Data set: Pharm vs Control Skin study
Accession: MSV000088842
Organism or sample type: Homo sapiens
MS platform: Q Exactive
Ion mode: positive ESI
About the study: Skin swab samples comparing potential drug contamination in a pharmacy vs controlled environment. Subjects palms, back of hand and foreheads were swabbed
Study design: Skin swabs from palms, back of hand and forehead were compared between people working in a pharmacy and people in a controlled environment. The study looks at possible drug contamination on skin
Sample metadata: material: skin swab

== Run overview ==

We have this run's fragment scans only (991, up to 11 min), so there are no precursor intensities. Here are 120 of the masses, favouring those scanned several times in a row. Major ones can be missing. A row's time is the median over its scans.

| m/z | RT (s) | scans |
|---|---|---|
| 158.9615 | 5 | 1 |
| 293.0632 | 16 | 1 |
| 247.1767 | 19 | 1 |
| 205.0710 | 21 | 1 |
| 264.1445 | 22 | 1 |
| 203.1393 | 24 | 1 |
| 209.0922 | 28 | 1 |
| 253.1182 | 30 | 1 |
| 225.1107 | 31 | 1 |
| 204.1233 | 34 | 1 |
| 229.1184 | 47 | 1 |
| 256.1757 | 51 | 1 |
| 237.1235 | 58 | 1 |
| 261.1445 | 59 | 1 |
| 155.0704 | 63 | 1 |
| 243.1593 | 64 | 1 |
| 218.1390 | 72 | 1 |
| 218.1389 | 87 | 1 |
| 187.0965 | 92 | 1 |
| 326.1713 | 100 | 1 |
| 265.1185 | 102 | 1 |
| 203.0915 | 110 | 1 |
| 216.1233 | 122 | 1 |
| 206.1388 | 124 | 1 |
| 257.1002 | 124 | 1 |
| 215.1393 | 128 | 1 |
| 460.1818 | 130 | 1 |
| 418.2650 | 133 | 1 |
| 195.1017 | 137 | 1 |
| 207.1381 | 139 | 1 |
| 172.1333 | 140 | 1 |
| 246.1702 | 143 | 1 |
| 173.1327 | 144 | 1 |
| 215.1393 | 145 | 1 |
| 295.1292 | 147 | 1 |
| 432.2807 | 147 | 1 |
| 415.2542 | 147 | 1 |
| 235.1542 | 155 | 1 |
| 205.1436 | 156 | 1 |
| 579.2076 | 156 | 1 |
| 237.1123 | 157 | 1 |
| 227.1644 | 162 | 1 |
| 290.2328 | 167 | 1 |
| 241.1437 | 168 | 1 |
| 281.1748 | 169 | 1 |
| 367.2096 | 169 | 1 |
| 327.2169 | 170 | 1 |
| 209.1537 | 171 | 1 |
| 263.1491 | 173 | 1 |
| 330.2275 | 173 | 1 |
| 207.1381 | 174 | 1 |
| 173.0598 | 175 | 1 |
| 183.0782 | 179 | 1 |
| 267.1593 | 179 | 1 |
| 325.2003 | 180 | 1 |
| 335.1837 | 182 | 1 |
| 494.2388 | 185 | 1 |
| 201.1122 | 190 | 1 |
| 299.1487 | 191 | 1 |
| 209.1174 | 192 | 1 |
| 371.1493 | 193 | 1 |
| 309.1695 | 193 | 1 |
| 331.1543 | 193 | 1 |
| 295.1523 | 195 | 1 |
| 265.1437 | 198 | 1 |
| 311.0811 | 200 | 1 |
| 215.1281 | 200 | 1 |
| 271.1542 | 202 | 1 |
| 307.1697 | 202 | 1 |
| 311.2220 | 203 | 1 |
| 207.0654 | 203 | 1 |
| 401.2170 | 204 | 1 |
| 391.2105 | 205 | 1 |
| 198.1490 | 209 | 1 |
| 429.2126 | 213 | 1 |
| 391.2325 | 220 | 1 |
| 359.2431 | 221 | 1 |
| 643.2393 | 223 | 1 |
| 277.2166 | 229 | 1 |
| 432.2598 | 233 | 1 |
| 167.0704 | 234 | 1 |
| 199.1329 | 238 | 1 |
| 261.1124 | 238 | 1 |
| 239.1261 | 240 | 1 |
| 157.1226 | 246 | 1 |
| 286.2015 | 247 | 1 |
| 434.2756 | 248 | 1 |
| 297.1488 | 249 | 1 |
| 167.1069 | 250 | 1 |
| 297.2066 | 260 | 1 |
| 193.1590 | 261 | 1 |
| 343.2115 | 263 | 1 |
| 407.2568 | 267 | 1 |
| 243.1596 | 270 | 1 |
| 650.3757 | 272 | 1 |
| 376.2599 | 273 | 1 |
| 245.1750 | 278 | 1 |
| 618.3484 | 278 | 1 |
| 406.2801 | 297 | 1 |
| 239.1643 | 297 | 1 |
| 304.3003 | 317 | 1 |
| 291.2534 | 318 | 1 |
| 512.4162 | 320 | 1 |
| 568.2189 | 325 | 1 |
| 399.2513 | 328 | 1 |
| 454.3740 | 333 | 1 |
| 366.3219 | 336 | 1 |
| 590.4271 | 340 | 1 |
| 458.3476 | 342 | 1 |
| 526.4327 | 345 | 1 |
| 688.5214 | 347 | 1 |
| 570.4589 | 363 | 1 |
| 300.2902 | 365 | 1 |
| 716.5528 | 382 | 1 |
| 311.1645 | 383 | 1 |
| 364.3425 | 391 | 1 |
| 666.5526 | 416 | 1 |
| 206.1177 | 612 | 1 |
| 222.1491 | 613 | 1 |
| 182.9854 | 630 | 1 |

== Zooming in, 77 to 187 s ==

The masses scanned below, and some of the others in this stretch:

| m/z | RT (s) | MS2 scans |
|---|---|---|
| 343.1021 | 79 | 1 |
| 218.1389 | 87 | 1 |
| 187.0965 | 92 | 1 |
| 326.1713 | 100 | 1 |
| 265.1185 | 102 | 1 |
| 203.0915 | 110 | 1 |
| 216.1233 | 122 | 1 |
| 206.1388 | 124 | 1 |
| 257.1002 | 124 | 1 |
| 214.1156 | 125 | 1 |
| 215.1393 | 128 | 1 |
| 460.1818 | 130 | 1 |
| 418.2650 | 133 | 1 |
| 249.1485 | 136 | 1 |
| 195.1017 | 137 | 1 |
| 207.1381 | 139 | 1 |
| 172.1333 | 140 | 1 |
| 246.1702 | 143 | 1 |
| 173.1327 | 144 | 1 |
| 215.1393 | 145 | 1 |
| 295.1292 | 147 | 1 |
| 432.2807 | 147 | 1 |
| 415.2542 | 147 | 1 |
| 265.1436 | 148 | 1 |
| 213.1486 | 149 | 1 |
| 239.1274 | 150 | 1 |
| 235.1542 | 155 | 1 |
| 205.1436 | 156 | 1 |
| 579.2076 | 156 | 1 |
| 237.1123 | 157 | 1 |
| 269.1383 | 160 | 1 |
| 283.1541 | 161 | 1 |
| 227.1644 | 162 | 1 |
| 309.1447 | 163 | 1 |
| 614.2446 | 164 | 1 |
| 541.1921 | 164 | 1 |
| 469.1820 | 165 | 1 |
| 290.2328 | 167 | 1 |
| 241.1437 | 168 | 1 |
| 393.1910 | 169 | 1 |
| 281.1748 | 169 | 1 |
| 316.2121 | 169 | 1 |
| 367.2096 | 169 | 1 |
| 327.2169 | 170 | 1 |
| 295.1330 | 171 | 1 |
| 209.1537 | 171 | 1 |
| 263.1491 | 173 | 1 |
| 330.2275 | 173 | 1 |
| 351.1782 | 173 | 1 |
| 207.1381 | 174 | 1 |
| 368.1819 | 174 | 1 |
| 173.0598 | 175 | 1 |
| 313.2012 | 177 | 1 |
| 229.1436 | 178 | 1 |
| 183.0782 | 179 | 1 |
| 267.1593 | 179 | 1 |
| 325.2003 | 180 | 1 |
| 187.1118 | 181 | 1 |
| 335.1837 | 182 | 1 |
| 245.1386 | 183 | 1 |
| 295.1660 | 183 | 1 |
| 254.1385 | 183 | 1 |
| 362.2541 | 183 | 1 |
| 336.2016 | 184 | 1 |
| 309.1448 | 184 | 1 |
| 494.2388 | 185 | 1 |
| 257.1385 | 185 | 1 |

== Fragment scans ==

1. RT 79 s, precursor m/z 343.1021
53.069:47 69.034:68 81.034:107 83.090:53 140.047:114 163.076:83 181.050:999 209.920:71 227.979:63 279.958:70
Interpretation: Tentatively COc1cc(C(=O)OCC2OC(O)C(O)C(O)C2O)cc(OC)c1O or a related isomer (C15H20O10, [M+H-H2O]+).
Chance of each structure for C15H20O10 [M+H-H2O]+: 0.47 COc1cc(C(=O)OCC2OC(O)C(O)C(O)C2O)cc(OC)c1O | 0.05 Benzoic acid + 1O, 2MeO, O-Hex, COc1cc(C(=O)OC2OC(CO)C(O)C(O)C2O)cc(OC)c1O | 0.48 not listed
Assigned peaks: 69.034 C4H5O+ | 81.034 C5H5O+ | 140.047 C7H8O3+• | 163.076 C10H11O2+ | 181.050 C9H9O4+

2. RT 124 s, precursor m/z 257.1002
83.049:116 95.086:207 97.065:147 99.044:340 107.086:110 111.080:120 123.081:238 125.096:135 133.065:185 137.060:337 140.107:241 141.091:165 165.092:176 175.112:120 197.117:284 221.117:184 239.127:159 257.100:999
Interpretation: C10H18NaO6+; most likely C10H18O6 as [M+Na]+. No structure assigned. Another ion of the same compound would help confirm this.
Assigned peaks: 83.049 C5H7O+ | 95.086 C7H11+ | 97.065 C6H9O+ | 99.044 C5H7O2+ | 107.086 C8H11+ | 111.080 C7H11O+ | 123.081 C8H11O+ | 125.096 C8H13O+ | 133.065 C9H9O+ | 137.060 C8H9O2+ | 141.091 C8H13O2+ | 165.092 C10H13O2+ | 257.100 precursor

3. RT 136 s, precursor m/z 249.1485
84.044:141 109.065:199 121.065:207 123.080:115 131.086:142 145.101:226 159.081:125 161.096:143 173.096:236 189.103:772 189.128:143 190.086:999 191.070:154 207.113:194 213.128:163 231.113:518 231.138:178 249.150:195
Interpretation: Tentative composition C15H21O3+.

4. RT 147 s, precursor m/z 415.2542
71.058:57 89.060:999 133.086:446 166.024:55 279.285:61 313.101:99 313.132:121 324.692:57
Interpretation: Likely Nonaethylene glycol, OCCOCCOCCOCCOCCOCCOCCOCCOCCO (C18H38O10, [M+H]+).
Chance of each structure for C18H38O10 [M+H]+: 0.82 Nonaethylene glycol, OCCOCCOCCOCCOCCOCCOCCOCCOCCO | 0.04 OCCOCCOCCOCC(COCCO)COCCOCCOCCO | 0.14 not listed
Assigned peaks: 89.060 C4H9O2+ | 133.086 C6H13O3+

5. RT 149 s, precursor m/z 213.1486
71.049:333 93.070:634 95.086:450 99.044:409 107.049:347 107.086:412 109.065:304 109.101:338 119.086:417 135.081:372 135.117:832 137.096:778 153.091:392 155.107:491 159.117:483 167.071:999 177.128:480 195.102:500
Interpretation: C12H21O3+; most likely C12H20O3 as [M+H]+. No structure assigned.
Assigned peaks: 71.049 C4H7O+ | 93.070 C7H9+ | 95.086 C7H11+ | 99.044 C5H7O2+ | 107.049 C7H7O+ | 107.086 C8H11+ | 109.065 C7H9O+ | 109.101 C8H13+ | 119.086 C9H11+ | 135.081 C9H11O+ | 135.117 C10H15+ (C2H6O3 lost) | 137.096 C9H13O+ (C3H8O2 lost) | 153.091 C9H13O2+ (C3H8O lost) | 155.107 C9H15O2+ (C3H6O lost) | 159.117 C12H15+ (3 H2O lost) | 177.128 C12H17O+ (2 H2O lost)

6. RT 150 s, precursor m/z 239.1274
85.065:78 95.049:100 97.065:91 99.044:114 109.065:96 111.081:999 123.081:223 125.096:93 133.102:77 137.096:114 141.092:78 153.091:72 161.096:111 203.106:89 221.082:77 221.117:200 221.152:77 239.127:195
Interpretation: Composition C13H19O4+; not identified further. This scan alone may not settle the call.
Assigned peaks: 85.065 C5H9O+ | 95.049 C6H7O+ | 97.065 C6H9O+ | 99.044 C5H7O2+ | 109.065 C7H9O+ | 111.081 C7H11O+ | 123.081 C8H11O+ | 125.096 C8H13O+ | 133.102 C10H13+ | 137.096 C9H13O+ | 141.092 C8H13O2+ (C5H6O2 lost) | 153.091 C9H13O2+ (C4H6O2 lost) | 161.096 C11H13O+ (C2H6O3 lost) | 221.117 C13H17O3+ (H2O lost) | 239.127 precursor

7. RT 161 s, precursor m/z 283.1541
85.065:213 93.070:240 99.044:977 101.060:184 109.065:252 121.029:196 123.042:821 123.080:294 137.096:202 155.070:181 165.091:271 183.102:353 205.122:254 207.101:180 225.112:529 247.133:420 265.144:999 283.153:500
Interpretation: Losses from the precursor: H2O to 265.144, 2 H2O to 247.133, C6H10O4 to 137.096. Low-mass fragments fit 165.091 C10H13O2+, 155.070 C8H11O3+, 137.096 C9H13O+, 123.080 C8H11O+, 109.065 C7H9O+, 101.060 C5H9O2+, 99.044 C5H7O2+, 93.070 C7H9+, 85.065 C5H9O+. No formula scored well. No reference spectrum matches.

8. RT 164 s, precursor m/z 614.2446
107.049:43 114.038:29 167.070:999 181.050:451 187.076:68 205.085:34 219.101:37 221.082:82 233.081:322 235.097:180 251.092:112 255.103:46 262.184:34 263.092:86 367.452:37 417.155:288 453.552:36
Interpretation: Tentatively COc1cc(C(=O)C2COC(c3cc(OC)c(OC4OC(CO)C(O)C(O)C4O)c(OC)c3)C2CO)cc(OC)c1O or a related isomer (C28H36O14, [M+NH4]+). Likely class: Lignan glycosides.
Assigned peaks: 107.049 C7H7O+ | 167.070 C9H11O3+ | 181.050 C9H9O4+ | 187.076 C12H11O2+ | 221.082 C12H13O4+ | 233.081 C13H13O4+ | 235.097 C13H15O4+ | 251.092 C13H15O5+ | 255.103 C16H15O3+ | 263.092 C14H15O5+ | 417.155 C22H25O8+

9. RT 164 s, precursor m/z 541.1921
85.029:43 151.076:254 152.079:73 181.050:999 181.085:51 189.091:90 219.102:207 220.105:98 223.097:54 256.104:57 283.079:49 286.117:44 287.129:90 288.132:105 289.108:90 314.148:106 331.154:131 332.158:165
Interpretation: Tentative composition C25H33O13+. This scan alone may not settle the call.
Assigned peaks: 85.029 C4H5O2+ | 151.076 C9H11O2+ | 181.050 C9H9O4+ | 189.091 C12H13O2+ | 219.102 C13H15O3+ | 223.097 C12H15O4+ | 287.129 C17H19O4+ | 289.108 C16H17O5+ | 331.154 C19H23O5+

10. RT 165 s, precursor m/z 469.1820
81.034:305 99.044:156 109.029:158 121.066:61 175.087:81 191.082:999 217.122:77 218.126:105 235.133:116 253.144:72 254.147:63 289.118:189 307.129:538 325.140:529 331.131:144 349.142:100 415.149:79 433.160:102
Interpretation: Tentative composition C21H29N2O10+.
Assigned peaks: 81.034 C5H5O+ | 99.044 C5H7O2+ | 109.029 C6H5O2+ | 121.066 C8H9O+ | 175.087 C10H11N2O+ | 191.082 C10H11N2O2+ | 217.122 C14H17O2+ | 235.133 C14H19O3+ | 253.144 C14H21O4+ | 289.118 C15H17N2O4+ | 307.129 C15H19N2O5+ | 325.140 C15H21N2O6+ | 433.160 C21H25N2O8+ (2 H2O lost)

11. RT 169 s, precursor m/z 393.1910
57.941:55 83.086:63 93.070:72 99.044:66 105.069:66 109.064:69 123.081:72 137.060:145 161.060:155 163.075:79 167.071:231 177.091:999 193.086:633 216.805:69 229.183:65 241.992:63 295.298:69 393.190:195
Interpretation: Tentative composition C21H29O7+.
Assigned peaks: 83.086 C6H11+ | 93.070 C7H9+ | 99.044 C5H7O2+ | 105.069 C8H9+ | 109.064 C7H9O+ | 123.081 C8H11O+ | 137.060 C8H9O2+ | 161.060 C10H9O2+ | 163.075 C10H11O2+ | 167.071 C9H11O3+ | 177.091 C11H13O2+ | 193.086 C11H13O3+ | 393.190 precursor

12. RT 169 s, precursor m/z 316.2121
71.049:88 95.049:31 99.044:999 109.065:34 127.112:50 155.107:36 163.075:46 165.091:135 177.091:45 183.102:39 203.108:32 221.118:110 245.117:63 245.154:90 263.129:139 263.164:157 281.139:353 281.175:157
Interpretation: C16H30NO5+; most likely C16H26O5 as [M+NH4]+. No structure assigned.
Assigned peaks: 71.049 C4H7O+ | 99.044 C5H7O2+ | 127.112 C8H15O+ | 163.075 C10H11O2+ | 165.091 C10H13O2+ | 221.118 C13H17O3+ | 245.154 C16H21O2+ | 263.164 C16H23O3+ (2 H2O + NH3 lost) | 281.175 C16H25O4+ (H2O + NH3 lost)

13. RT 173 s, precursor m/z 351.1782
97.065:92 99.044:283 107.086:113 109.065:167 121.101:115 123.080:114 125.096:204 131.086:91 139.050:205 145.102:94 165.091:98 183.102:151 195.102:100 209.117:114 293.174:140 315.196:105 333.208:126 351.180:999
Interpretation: C17H28NaO6+; most likely C17H28O6 as [M+Na]+. No structure assigned.
Assigned peaks: 97.065 C6H9O+ | 99.044 C5H7O2+ | 107.086 C8H11+ | 109.065 C7H9O+ | 121.101 C9H13+ | 123.080 C8H11O+ | 125.096 C8H13O+ | 131.086 C10H11+ | 145.102 C11H13+ | 165.091 C10H13O2+ | 183.102 C10H15O3+ | 195.102 C11H15O3+ | 209.117 C12H17O3+ | 293.174 C17H25O4+ | 351.180 precursor

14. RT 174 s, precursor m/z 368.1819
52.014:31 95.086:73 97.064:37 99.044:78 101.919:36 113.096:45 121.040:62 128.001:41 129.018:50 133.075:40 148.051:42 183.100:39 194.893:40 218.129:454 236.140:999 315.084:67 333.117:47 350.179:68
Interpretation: C17H26N3O6+; most likely C17H25N3O6 as [M+H]+. No structure assigned. Likely class: Pyrimidine nucleosides.
Chance of each structure for C17H25N3O6 [M+H]+: 0.15 CCCCCC(O)c1cnc2ccn(C3OC(CO)C(O)C3O)c(=O)n12 (in silico) | 0.85 not listed
Assigned peaks: 95.086 C7H11+ | 99.044 C5H7O2+ | 113.096 C7H13O+ | 121.040 C6H5N2O+ | 129.018 C5H5O4+ | 133.075 C8H9N2+ | 148.051 C7H6N3O+ | 218.129 C12H16N3O+ | 236.140 C12H18N3O2+

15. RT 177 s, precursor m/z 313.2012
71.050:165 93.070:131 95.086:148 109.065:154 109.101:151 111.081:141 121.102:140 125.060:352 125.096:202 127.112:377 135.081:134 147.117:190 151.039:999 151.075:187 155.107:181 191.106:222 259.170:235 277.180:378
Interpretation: C17H29O5+; most likely C17H28O5 as [M+H]+. No structure assigned.
Assigned peaks: 71.050 C4H7O+ | 93.070 C7H9+ | 95.086 C7H11+ | 109.065 C7H9O+ | 109.101 C8H13+ | 111.081 C7H11O+ | 121.102 C9H13+ | 125.060 C7H9O2+ | 125.096 C8H13O+ | 127.112 C8H15O+ | 135.081 C9H11O+ | 147.117 C11H15+ | 151.039 C8H7O3+ | 151.075 C9H11O2+ | 155.107 C9H15O2+ | 259.170 C17H23O2+ (3 H2O lost) | 277.180 C17H25O3+ (2 H2O lost)

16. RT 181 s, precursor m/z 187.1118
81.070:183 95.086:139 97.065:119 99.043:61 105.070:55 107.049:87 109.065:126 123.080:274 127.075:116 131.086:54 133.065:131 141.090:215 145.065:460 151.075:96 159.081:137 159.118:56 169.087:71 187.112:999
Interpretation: Composition C13H15O+; not identified further.
Assigned peaks: 81.070 C6H9+ | 95.086 C7H11+ (C6H4O lost) | 97.065 C6H9O+ (C7H6 lost) | 105.070 C8H9+ (C5H6O lost) | 107.049 C7H7O+ (C6H8 lost) | 109.065 C7H9O+ (C6H6 lost) | 123.080 C8H11O+ (C5H4 lost) | 131.086 C10H11+ (C3H4O lost) | 133.065 C9H9O+ (C4H6 lost) | 145.065 C10H9O+ (C3H6 lost) | 159.081 C11H11O+ (C2H4 lost) | 159.118 C12H15+ (CO lost) | 187.112 precursor

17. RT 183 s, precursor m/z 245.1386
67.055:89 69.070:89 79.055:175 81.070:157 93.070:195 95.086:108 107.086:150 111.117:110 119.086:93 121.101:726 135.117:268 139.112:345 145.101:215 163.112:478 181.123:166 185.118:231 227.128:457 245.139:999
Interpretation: C12H21O5+; most likely C12H20O5 as [M+H]+. No structure assigned.
Chance of each structure for C12H20O5 [M+H]+: 0.09 Pandangolide 1a, CC1CCCCCC(O)C(=O)C(O)CC(=O)O1 | 0.05 6-[5-(carboxymethyl)oxolan-2-yl]hexanoic acid, O=C(O)CCCCCC1CCC(CC(=O)O)O1 | 0.03 O=C(O)CCCCCCCC1OC(=O)CC1O | 0.83 not listed
Assigned peaks: 67.055 C5H7+ | 69.070 C5H9+ | 79.055 C6H7+ | 81.070 C6H9+ | 93.070 C7H9+ | 95.086 C7H11+ | 107.086 C8H11+ | 111.117 C8H15+ | 119.086 C9H11+ | 121.101 C9H13+ | 135.117 C10H15+ | 139.112 C9H15O+ | 145.101 C11H13+ | 163.112 C11H15O+ | 181.123 C11H17O2+ (CH2O2 + H2O lost) | 185.118 C10H17O3+ (C2H4O2 lost) | 227.128 C12H19O4+ (H2O lost) | 245.139 precursor

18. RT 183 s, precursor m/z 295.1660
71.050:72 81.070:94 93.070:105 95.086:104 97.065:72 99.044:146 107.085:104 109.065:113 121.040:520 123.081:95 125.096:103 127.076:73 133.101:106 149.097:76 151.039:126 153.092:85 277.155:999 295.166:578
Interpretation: Tentative composition C15H23N2O4+.
Assigned peaks: 71.050 C4H7O+ | 81.070 C6H9+ | 93.070 C7H9+ | 95.086 C7H11+ | 97.065 C6H9O+ | 99.044 C5H7O2+ | 107.085 C8H11+ | 109.065 C7H9O+ | 121.040 C6H5N2O+ | 123.081 C8H11O+ | 125.096 C8H13O+ | 127.076 C7H11O2+ | 133.101 C10H13+ | 149.097 C10H13O+ | 151.039 C8H7O3+ | 153.092 C9H13O2+ | 277.155 C15H21N2O3+ (H2O lost) | 295.166 precursor

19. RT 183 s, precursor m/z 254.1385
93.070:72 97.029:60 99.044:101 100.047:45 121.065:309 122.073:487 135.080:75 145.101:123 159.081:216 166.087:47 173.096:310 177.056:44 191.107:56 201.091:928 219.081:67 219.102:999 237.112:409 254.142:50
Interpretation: Tentative composition C13H20NO4+.
Assigned peaks: 93.070 C7H9+ | 97.029 C5H5O2+ | 99.044 C5H7O2+ | 121.065 C8H9O+ | 122.073 C8H10O+• | 135.080 C9H11O+ | 145.101 C11H13+ | 159.081 C11H11O+ | 166.087 C9H12NO2+ (C4H8O2 lost) | 173.096 C12H13O+ | 191.107 C12H15O2+ (CH5NO2 lost) | 201.091 C13H13O2+ (2 H2O + NH3 lost) | 219.102 C13H15O3+ (H2O + NH3 lost) | 237.112 C13H17O4+ (NH3 lost) | 254.142 precursor

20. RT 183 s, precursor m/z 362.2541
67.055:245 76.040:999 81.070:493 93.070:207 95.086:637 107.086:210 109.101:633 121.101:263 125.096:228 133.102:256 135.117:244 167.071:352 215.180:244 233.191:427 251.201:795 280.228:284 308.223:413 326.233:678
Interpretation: C18H36NO6+; most likely C18H35NO6 as [M+H]+. No structure assigned. Likely class: Carboxylic acids and derivatives.
Chance of each structure for C18H35NO6 [M+H]+: 0.16 O=C(O)CNC(=O)CCCCCCCC(O)C(O)CCCCCCO (in silico) | 0.84 not listed
Assigned peaks: 67.055 C5H7+ | 76.040 C2H6NO2+ | 81.070 C6H9+ | 93.070 C7H9+ | 95.086 C7H11+ | 107.086 C8H11+ | 109.101 C8H13+ | 121.101 C9H13+ | 125.096 C8H13O+ | 133.102 C10H13+ | 135.117 C10H15+ | 167.071 C9H11O3+ | 215.180 C16H23+ | 233.191 C16H25O+ | 251.201 C16H27O2+ | 280.228 C17H30NO2+ | 308.223 C18H30NO3+ (3 H2O lost) | 326.233 C18H32NO4+ (2 H2O lost)

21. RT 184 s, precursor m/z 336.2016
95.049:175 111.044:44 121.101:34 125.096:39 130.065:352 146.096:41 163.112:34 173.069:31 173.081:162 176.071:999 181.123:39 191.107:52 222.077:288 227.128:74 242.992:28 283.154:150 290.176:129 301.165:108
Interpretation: Tentative composition C15H30NO7+.
Assigned peaks: 95.049 C6H7O+ | 111.044 C6H7O2+ | 173.081 C8H13O4+ | 176.071 C10H10NO2+ | 191.107 C12H15O2+ | 227.128 C12H19O4+ | 283.154 C15H23O5+ (2 H2O + NH3 lost) | 301.165 C15H25O6+ (H2O + NH3 lost)

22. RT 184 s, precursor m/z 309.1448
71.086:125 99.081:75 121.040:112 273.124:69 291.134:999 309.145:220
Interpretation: C15H21N2O5+; most likely C15H20N2O5 as [M+H]+. No structure assigned.
Assigned peaks: 71.086 C5H11+ | 99.081 C6H11O+ | 121.040 C6H5N2O+ | 273.124 C15H17N2O3+ (2 H2O lost) | 291.134 C15H19N2O4+ (H2O lost) | 309.145 precursor

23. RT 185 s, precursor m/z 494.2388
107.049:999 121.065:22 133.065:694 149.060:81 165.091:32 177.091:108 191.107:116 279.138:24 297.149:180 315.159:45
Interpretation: Putatively 1,7-bis(4-hydroxyphenyl)-5-[(2R,3R,4S,5S,6R)-3,4,5-trihydroxy-6-(hydroxymethyl)oxan-2-yl]oxyheptan-3-one (C25H32O9, [M+NH4]+): O=C(CCc1ccc(O)cc1)CC(CCc1ccc(O)cc1)OC1OC(CO)C(O)C(O)C1O A positional isomer or stereoisomer could give the same spectrum. (Diarylheptanoids).
Assigned peaks: 107.049 C7H7O+ | 121.065 C8H9O+ | 133.065 C9H9O+ | 149.060 C9H9O2+ | 165.091 C10H13O2+ | 177.091 C11H13O2+ | 191.107 C12H15O2+ | 297.149 C19H21O3+ | 315.159 C19H23O4+

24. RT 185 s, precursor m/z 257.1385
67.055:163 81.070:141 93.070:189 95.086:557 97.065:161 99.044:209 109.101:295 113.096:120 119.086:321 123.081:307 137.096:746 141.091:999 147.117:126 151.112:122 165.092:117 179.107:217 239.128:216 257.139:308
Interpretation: C13H21O5+; most likely C13H20O5 as [M+H]+. No structure assigned.
Chance of each structure for C13H20O5 [M+H]+: 0.11 CC1CC(C)(C2OC(=O)C(C)C(O)C2C)OC1=O | 0.89 not listed
Assigned peaks: 67.055 C5H7+ | 81.070 C6H9+ | 93.070 C7H9+ | 95.086 C7H11+ | 97.065 C6H9O+ | 99.044 C5H7O2+ | 109.101 C8H13+ | 113.096 C7H13O+ | 119.086 C9H11+ | 123.081 C8H11O+ | 137.096 C9H13O+ | 141.091 C8H13O2+ | 147.117 C11H15+ | 151.112 C10H15O+ | 165.092 C10H13O2+ (C3H8O3 lost) | 179.107 C11H15O2+ (C2H6O3 lost) | 239.128 C13H19O4+ (H2O lost) | 257.139 precursor

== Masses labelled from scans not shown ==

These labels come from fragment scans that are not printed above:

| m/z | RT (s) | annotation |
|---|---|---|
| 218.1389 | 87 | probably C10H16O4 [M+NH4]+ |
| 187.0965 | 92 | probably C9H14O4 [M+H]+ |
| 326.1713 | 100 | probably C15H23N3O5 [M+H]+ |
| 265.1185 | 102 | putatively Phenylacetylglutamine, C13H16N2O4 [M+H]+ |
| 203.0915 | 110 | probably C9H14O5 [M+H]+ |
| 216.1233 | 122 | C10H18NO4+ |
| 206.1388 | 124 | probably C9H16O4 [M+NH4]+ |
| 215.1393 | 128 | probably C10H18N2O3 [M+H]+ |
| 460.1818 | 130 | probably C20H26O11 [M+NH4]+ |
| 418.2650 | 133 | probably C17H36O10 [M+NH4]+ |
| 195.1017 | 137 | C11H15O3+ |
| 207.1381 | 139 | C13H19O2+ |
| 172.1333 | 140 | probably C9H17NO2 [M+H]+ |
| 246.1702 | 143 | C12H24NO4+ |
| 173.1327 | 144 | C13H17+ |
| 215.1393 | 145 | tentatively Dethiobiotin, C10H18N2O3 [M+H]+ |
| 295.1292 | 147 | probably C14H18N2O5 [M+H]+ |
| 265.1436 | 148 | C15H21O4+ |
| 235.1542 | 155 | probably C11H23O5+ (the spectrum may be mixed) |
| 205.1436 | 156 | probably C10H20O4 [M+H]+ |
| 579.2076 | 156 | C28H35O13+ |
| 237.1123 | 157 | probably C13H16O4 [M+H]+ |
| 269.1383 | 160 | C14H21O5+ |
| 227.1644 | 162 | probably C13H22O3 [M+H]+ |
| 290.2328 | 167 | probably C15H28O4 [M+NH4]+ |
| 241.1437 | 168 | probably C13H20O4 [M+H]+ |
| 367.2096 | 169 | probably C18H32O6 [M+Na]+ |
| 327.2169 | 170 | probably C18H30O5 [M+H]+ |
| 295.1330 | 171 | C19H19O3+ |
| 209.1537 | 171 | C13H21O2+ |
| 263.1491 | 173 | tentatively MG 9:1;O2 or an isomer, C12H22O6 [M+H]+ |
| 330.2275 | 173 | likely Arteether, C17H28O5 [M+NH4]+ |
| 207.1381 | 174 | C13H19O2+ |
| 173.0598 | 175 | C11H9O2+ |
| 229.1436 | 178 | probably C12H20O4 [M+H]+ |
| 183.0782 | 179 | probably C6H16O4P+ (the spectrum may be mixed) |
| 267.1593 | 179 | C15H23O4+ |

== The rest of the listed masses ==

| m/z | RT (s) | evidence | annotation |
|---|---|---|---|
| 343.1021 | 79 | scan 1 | tentatively COc1cc(C(=O)OCC2OC(O)C(O)C(O)C2O)cc(OC)c1O or an isomer, C15H20O10 [M+H-H2O]+ |
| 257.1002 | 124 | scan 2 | probably C10H18O6 [M+Na]+ |
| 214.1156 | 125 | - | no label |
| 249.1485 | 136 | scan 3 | tentatively C15H21O3+ |
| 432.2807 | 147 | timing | probably [M+NH4]+ of the molecule that gives 415.2542 (likely Nonaethylene glycol), usually a lab contaminant |
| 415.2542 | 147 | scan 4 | likely Nonaethylene glycol, C18H38O10 [M+H]+, usually a lab contaminant |
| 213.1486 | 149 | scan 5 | probably C12H20O3 [M+H]+ |
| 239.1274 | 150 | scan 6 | probably C13H19O4+ |
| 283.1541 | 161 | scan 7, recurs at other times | no label (perhaps background, or a peak's tail) |
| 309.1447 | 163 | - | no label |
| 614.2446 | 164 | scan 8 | tentatively COc1cc(C(=O)C2COC(c3cc(OC)c(OC4OC(CO)C(O)C(O)C4O)c(OC)c3)C2CO)cc(OC)c1O or an isomer, C28H36O14 [M+NH4]+ |
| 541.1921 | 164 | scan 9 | tentatively C25H33O13+ |
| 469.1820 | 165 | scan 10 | tentatively C21H29N2O10+ |
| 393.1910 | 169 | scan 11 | tentatively C21H29O7+ |
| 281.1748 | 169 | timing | probably [M+H-H2O]+ of the molecule that gives 316.2121 (C16H26O5) |
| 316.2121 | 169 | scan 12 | probably C16H26O5 [M+NH4]+ |
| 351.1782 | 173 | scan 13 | probably C17H28O6 [M+Na]+ |
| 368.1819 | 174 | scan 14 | probably C17H25N3O6 [M+H]+ |
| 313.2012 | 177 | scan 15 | probably C17H28O5 [M+H]+ |
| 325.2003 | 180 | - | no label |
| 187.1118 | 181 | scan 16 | C13H15O+ |
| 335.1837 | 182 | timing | probably [M+Na]+ of the molecule that gives 313.2012 (C17H28O5) |
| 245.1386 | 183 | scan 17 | probably C12H20O5 [M+H]+ |
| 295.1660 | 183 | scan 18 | tentatively C15H23N2O4+ |
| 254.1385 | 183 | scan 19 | tentatively C13H20NO4+ |
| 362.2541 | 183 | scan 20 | probably C18H35NO6 [M+H]+ |
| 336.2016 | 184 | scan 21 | tentatively C15H30NO7+ |
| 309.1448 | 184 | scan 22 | probably C15H20N2O5 [M+H]+ |
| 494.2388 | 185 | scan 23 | putatively 1,7-bis(4-hydroxyphenyl)-5-[(2R,3R,4S,5S,6R)-3,4,5-trihydroxy-6-(hydroxymethyl)oxan-2-yl]oxyheptan-3-one or an isomer, C25H32O9 [M+NH4]+ |
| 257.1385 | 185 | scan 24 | probably C13H20O5 [M+H]+ |

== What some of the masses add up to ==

- At 147 s, 2 masses probably come from one molecule, likely Nonaethylene glycol (C18H38O10), usually a lab contaminant: 415.2542 [M+H]+ and 432.2807 [M+NH4]+.
- At 169 s, 2 masses probably come from one molecule, C16H26O5: 316.2121 [M+NH4]+ and 281.1748 [M+H-H2O]+.
- At 177 s, 2 masses probably come from one molecule, C17H28O5: 313.2012 [M+H]+ and 335.1837 [M+Na]+.